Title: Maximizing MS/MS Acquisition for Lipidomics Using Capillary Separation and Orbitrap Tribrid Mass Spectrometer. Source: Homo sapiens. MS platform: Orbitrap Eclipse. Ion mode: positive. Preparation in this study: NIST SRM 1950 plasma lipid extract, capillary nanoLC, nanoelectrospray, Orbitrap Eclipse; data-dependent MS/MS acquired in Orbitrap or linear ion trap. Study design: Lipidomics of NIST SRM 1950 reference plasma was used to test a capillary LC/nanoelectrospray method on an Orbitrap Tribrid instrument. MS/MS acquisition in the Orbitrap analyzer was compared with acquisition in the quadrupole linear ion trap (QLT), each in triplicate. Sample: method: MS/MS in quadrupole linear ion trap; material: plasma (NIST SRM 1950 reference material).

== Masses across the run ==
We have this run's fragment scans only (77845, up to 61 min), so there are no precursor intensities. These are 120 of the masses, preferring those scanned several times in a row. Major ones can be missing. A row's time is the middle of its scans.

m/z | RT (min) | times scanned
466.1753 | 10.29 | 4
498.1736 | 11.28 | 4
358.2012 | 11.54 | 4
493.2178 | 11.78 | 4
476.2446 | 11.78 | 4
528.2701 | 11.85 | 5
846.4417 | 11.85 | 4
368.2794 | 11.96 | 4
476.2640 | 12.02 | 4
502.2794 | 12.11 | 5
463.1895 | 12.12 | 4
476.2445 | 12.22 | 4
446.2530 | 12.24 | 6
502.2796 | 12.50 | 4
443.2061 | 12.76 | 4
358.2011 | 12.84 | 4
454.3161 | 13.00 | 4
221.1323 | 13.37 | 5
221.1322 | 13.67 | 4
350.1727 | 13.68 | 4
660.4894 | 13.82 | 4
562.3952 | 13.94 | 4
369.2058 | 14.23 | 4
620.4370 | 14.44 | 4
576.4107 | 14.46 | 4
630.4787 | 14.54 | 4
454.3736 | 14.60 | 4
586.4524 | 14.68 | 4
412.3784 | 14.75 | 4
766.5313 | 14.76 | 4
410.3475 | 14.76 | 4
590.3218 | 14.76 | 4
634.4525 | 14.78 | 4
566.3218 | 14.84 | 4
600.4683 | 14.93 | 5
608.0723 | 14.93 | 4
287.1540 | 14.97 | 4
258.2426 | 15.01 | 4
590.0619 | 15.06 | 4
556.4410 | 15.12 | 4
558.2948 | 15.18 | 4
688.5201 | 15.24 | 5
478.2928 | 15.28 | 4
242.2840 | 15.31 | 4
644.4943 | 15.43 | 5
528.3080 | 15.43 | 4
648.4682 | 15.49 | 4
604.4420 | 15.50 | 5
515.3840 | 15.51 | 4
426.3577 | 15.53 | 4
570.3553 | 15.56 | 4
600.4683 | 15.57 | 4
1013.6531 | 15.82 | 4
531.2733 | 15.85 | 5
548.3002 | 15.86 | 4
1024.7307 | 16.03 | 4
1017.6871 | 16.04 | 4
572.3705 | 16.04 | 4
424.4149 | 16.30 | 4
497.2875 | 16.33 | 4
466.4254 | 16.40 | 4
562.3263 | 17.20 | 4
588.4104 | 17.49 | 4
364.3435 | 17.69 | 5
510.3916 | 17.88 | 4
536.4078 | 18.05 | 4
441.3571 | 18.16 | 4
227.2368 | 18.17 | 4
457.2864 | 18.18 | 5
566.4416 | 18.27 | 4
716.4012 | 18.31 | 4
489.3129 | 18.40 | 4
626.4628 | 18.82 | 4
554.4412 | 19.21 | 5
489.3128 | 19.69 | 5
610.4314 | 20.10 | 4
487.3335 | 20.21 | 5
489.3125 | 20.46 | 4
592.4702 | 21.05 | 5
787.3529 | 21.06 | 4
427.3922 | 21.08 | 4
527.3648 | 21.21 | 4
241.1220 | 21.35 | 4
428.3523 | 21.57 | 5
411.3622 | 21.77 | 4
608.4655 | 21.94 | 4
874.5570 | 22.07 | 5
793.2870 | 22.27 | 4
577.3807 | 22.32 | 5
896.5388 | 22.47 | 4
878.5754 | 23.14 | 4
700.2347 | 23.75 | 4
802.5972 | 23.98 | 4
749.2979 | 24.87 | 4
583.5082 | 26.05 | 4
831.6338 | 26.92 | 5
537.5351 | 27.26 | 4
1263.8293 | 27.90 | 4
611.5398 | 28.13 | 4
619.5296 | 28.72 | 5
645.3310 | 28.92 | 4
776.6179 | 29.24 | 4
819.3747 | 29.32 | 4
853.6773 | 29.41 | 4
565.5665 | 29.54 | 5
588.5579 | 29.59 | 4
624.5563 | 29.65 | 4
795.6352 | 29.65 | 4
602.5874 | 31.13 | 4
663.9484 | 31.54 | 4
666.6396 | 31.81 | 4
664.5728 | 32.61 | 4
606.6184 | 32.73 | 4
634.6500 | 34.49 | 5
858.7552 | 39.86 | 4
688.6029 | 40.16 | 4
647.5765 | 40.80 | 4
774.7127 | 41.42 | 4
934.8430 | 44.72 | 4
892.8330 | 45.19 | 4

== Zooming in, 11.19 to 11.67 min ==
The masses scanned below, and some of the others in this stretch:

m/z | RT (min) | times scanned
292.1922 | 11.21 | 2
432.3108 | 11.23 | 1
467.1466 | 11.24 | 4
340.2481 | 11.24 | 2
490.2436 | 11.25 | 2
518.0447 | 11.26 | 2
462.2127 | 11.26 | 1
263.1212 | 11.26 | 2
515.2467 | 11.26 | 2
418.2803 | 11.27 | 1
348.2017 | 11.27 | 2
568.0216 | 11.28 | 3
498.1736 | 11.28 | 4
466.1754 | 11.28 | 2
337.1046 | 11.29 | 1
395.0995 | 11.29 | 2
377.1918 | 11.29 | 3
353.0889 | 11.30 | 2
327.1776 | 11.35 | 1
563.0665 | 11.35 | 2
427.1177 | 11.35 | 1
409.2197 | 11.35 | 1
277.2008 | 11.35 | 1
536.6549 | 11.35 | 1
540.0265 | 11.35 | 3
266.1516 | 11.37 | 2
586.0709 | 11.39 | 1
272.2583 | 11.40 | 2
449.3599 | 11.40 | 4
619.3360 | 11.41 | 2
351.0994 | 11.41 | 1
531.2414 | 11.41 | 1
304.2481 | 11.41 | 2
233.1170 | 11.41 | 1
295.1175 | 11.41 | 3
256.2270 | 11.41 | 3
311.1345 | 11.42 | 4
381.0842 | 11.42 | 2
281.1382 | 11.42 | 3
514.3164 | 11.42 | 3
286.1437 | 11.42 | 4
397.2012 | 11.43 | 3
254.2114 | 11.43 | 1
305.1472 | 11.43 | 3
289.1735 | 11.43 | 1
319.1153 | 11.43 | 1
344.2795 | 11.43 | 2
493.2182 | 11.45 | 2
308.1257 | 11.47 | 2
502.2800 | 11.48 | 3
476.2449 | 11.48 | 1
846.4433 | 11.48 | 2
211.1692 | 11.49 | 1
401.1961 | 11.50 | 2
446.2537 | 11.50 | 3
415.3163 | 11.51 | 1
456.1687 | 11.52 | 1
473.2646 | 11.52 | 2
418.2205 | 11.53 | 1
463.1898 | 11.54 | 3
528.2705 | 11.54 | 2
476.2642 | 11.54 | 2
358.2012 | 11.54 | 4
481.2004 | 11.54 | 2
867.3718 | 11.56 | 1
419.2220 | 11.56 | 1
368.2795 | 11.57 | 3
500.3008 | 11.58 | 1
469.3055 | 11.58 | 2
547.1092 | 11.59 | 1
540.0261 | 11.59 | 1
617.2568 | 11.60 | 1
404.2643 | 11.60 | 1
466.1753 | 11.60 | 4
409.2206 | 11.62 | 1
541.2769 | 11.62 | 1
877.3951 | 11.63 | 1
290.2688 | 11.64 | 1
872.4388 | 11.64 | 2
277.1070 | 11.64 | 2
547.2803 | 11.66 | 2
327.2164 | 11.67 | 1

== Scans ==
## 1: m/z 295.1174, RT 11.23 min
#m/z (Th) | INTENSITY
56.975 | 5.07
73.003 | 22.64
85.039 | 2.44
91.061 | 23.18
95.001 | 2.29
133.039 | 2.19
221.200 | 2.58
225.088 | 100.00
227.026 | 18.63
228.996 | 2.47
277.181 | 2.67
Reads as siloxane background ion. A better scan would help confirm this. (p = 0.93)

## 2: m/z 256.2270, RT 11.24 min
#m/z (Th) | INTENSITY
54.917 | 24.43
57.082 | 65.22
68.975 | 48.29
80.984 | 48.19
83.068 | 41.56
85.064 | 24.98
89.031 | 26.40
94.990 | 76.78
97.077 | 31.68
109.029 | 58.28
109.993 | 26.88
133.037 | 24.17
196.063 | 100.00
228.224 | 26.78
Tentative composition C15H30NO2+.

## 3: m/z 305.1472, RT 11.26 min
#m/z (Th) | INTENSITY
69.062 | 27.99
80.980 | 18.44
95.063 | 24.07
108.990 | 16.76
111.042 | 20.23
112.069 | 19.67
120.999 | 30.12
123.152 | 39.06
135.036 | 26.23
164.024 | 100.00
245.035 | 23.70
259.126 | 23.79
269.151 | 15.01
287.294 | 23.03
Tentative composition C14H22N2NaO4+. A better scan would help confirm this.

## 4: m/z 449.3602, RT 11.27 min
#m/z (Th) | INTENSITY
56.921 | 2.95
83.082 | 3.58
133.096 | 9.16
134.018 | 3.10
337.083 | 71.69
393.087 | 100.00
Composition C26H50NaO4+; not identified further. Another ion of the same compound would help confirm this.

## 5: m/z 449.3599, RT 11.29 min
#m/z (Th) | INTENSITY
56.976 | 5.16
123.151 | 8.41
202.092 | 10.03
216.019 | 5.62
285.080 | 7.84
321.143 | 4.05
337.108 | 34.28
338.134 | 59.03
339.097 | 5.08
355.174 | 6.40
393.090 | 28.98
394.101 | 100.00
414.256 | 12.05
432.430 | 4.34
Composition C26H50NaO4+; not identified further. Another ion of the same compound would help confirm this. Much of the strong signal is not assigned to this ion.

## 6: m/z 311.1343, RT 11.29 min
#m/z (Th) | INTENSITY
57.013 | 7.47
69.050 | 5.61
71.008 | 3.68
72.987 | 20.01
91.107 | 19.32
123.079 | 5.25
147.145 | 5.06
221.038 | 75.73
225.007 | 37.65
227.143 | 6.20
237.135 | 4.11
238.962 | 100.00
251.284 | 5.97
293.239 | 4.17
Reads as siloxane background ion. A better scan would help confirm this. (p = 0.93)

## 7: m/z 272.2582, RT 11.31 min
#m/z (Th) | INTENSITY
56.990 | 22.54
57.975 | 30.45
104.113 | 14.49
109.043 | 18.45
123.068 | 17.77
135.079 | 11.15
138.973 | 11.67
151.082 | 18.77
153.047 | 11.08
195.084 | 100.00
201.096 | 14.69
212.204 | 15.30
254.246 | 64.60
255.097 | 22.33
Tentative composition C16H34NO2+. Much of the strong signal is not assigned to this ion.

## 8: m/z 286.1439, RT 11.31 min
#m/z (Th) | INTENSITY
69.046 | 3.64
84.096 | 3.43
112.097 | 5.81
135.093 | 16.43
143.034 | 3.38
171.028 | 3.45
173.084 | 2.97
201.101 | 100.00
Tentative composition C17H20NO3+. A better scan would help confirm this. Much of the strong signal is not assigned to this ion.

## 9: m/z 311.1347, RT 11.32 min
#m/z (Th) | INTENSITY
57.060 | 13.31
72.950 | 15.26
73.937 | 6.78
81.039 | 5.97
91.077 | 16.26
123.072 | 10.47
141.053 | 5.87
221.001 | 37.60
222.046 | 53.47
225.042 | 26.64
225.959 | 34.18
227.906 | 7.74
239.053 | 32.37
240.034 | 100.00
Reads as siloxane background ion. A better scan would help confirm this. (p = 0.93)

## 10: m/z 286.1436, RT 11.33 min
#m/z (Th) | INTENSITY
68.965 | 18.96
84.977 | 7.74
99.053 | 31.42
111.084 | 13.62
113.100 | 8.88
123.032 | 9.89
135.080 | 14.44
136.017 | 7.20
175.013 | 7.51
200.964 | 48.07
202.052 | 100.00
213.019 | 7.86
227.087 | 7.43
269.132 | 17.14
Tentative composition C17H20NO3+. Much of the strong signal is not assigned to this ion.

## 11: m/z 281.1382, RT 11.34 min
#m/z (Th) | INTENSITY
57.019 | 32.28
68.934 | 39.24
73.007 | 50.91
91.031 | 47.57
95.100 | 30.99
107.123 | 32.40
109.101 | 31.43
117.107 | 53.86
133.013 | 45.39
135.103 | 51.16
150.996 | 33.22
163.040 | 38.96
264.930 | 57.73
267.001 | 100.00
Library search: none. No confident formula.

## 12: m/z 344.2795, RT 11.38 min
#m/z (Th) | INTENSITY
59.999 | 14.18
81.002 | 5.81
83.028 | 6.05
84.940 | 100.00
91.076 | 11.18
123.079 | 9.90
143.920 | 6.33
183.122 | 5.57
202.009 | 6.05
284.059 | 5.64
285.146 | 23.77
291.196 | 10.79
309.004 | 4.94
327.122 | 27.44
Tentative composition C19H38NO4+. Much of the strong signal is not assigned to this ion.

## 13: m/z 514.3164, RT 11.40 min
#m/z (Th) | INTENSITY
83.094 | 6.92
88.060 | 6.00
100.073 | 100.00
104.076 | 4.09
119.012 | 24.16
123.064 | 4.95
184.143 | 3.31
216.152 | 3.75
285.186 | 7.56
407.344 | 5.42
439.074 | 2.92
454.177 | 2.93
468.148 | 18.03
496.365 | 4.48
Tentative composition C30H44NO6+. A better scan would help confirm this.

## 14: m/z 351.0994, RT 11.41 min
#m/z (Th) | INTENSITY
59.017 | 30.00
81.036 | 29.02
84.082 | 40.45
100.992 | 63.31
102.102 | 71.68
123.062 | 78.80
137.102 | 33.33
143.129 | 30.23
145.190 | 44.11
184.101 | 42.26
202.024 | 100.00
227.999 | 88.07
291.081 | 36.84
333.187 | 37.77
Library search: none. No confident formula.

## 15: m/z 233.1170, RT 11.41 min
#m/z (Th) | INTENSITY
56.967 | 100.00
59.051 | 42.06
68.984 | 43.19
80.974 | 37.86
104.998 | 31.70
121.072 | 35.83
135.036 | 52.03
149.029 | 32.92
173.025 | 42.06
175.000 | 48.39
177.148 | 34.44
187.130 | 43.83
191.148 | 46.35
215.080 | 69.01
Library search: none. No confident formula.

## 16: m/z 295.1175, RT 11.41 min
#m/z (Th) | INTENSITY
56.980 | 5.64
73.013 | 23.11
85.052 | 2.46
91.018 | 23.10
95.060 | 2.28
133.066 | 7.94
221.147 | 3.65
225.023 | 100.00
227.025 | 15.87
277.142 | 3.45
Reads as siloxane background ion. A better scan would help confirm this. (p = 0.93)

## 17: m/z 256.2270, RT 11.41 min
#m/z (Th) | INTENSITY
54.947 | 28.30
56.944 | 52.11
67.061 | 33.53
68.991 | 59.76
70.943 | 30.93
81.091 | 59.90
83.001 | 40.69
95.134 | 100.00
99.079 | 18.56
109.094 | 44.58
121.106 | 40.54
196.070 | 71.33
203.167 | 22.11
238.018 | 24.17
Tentative composition C15H30NO2+. Much of the strong signal is not assigned to this ion.

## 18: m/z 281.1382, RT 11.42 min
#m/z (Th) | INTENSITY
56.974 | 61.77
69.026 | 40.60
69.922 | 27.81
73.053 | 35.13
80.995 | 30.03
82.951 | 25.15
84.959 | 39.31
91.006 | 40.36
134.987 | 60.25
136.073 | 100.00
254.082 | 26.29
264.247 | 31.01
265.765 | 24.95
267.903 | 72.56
Tentative composition C15H21O5+. Much of the strong signal is not assigned to this ion.

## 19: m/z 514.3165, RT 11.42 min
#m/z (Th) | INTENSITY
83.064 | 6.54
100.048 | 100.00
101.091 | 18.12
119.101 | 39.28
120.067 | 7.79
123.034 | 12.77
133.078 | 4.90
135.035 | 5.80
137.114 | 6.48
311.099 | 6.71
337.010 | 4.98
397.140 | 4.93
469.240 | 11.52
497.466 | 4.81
Tentative composition C30H44NO6+. A better scan would help confirm this. Much of the strong signal is not assigned to this ion.

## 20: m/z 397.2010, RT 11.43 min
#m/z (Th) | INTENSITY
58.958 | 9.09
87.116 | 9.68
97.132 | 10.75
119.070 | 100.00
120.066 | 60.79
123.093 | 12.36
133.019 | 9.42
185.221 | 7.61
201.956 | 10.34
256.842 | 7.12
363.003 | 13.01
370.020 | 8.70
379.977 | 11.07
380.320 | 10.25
Composition C24H29O5+; not identified further. A better scan would help confirm this. Much of the strong signal is not assigned to this ion.

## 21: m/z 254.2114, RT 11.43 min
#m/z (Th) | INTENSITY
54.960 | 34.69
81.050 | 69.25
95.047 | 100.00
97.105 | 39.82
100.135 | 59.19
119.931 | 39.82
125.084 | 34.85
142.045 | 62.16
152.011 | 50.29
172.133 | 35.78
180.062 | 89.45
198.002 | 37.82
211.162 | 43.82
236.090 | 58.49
Tentative composition C15H28NO2+.

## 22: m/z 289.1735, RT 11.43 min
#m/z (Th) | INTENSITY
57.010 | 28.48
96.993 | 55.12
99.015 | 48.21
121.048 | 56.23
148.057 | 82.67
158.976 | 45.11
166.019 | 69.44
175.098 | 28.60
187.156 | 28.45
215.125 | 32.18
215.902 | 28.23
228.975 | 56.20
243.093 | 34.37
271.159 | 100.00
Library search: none. No confident formula.

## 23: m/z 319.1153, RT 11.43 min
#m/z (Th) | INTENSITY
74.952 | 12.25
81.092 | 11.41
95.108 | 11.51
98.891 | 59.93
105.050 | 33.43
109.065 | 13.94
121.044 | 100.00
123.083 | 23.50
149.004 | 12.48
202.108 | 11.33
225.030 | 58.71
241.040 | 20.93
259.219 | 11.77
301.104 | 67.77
Tentative composition C15H20NaO6+. Much of the strong signal is not assigned to this ion.

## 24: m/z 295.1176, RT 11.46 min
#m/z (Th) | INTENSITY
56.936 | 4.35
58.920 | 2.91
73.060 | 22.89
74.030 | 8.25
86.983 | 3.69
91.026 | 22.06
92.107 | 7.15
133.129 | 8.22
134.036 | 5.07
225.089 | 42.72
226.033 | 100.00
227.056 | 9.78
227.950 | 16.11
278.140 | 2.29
Reads as siloxane background ion. A better scan would help confirm this. (p = 0.93)

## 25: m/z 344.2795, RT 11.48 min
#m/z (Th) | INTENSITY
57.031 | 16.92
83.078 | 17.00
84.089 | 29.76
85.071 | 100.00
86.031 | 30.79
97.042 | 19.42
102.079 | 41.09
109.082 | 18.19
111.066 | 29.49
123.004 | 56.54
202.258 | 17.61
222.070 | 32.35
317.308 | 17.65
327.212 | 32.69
Tentative composition C19H38NO4+. A better scan would help confirm this. Much of the strong signal is not assigned to this ion.

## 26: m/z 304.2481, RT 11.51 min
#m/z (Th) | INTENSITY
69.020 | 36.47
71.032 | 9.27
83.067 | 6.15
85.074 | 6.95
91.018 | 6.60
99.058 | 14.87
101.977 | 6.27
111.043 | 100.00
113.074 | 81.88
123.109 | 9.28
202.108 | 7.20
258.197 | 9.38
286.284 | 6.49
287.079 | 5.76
Tentative composition C16H34NO4+. (p = 0.66).
Annotated peaks:
111.043 = C6H7O2+

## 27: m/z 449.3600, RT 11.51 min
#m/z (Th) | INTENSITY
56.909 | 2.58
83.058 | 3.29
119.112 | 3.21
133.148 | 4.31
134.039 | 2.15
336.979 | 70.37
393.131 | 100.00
Composition C26H50NaO4+; not identified further. Another ion of the same compound would help confirm this. Much of the strong signal is not assigned to this ion.

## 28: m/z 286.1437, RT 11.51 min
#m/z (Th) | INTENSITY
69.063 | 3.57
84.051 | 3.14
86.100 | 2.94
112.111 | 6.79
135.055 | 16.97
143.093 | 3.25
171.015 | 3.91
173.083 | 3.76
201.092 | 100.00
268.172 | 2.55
Tentative composition C17H20NO3+.

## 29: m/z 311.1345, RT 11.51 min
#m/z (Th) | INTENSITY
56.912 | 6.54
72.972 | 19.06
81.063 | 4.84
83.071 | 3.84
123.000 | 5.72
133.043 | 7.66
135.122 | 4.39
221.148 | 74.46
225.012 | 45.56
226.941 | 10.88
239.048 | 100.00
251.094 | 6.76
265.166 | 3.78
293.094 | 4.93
Reads as siloxane background ion. A better scan would help confirm this. (p = 0.93)

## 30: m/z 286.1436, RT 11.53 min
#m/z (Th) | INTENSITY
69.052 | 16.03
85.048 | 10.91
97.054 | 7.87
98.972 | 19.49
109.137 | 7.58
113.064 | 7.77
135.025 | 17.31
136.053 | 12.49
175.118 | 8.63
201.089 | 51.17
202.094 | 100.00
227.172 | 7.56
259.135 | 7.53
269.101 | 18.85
Composition C17H20NO3+; not identified further. A better scan would help confirm this. Much of the strong signal is not assigned to this ion.

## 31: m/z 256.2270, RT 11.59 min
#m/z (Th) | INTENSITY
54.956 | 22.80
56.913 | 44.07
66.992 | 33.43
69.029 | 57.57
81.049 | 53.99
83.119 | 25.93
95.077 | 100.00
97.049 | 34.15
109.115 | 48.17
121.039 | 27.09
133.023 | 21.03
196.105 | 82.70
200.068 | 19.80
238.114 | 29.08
Tentative composition C15H30NO2+. Much of the strong signal is not assigned to this ion.

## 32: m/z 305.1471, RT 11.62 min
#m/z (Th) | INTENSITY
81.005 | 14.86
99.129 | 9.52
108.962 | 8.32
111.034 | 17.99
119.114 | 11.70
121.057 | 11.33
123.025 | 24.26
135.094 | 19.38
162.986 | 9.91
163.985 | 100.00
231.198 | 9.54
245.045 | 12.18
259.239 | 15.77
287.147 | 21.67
Tentative composition C14H22N2NaO4+. Another ion of the same compound would help confirm this.

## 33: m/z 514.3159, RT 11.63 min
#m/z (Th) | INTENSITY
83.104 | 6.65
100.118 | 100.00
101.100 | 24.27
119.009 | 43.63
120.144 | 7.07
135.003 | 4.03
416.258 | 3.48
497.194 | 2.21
Tentative composition C30H44NO6+. A better scan would help confirm this. Much of the strong signal is not assigned to this ion.

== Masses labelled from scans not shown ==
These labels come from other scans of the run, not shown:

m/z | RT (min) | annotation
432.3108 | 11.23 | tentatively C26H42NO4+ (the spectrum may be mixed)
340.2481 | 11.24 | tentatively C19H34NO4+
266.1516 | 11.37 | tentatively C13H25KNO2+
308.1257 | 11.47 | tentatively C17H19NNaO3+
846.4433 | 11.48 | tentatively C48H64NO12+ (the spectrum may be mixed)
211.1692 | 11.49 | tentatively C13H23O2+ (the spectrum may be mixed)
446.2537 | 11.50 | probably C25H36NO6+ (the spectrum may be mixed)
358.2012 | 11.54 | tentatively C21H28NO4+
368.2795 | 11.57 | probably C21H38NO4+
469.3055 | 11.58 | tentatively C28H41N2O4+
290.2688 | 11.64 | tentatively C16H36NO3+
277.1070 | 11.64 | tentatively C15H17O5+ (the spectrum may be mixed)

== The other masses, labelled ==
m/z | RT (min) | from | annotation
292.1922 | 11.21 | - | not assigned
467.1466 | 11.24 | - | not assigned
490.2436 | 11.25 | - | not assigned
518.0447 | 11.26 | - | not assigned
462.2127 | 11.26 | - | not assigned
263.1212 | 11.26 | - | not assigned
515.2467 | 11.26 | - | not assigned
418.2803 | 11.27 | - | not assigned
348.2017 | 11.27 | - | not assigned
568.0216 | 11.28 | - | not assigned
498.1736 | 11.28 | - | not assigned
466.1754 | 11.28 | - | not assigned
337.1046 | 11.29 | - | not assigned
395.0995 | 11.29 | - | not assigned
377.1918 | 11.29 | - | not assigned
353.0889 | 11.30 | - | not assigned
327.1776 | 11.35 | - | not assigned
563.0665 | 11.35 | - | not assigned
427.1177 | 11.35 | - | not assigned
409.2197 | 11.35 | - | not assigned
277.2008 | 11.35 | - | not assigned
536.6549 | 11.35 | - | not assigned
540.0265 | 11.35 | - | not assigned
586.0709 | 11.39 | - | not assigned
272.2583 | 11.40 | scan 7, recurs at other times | tentatively C16H34NO2+ (the spectrum may be mixed) (perhaps background, or a peak's tail)
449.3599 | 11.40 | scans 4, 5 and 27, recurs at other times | probably C26H50NaO4+ (perhaps background, or a peak's tail)
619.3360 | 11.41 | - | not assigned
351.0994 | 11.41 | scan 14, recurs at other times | not assigned (perhaps background, or a peak's tail)
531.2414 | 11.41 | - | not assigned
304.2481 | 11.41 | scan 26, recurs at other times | tentatively C16H34NO4+ (perhaps background, or a peak's tail)
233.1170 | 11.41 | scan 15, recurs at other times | not assigned (perhaps background, or a peak's tail)
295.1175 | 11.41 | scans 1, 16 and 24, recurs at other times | probably a siloxane background ion (perhaps background, or a peak's tail)
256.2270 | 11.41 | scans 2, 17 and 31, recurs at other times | tentatively C15H30NO2+ (perhaps background, or a peak's tail)
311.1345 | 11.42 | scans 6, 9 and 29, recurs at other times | probably a siloxane background ion (perhaps background, or a peak's tail)
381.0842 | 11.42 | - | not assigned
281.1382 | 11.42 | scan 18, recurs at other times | tentatively C15H21O5+ (the spectrum may be mixed) (perhaps background, or a peak's tail)
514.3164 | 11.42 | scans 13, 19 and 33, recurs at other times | tentatively C30H44NO6+ (perhaps background, or a peak's tail)
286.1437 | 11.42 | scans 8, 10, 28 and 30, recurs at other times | tentatively C17H20NO3+ (the spectrum may be mixed) (perhaps background, or a peak's tail)
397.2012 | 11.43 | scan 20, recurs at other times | probably C24H29O5+ (the spectrum may be mixed) (perhaps background, or a peak's tail)
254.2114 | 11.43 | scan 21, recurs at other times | tentatively C15H28NO2+ (perhaps background, or a peak's tail)
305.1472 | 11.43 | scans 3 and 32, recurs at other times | tentatively C14H22N2NaO4+ (perhaps background, or a peak's tail)
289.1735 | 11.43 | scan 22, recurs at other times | not assigned (perhaps background, or a peak's tail)
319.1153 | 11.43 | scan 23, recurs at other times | tentatively C15H20NaO6+ (the spectrum may be mixed) (perhaps background, or a peak's tail)
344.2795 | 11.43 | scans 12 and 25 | tentatively C19H38NO4+ (the spectrum may be mixed)
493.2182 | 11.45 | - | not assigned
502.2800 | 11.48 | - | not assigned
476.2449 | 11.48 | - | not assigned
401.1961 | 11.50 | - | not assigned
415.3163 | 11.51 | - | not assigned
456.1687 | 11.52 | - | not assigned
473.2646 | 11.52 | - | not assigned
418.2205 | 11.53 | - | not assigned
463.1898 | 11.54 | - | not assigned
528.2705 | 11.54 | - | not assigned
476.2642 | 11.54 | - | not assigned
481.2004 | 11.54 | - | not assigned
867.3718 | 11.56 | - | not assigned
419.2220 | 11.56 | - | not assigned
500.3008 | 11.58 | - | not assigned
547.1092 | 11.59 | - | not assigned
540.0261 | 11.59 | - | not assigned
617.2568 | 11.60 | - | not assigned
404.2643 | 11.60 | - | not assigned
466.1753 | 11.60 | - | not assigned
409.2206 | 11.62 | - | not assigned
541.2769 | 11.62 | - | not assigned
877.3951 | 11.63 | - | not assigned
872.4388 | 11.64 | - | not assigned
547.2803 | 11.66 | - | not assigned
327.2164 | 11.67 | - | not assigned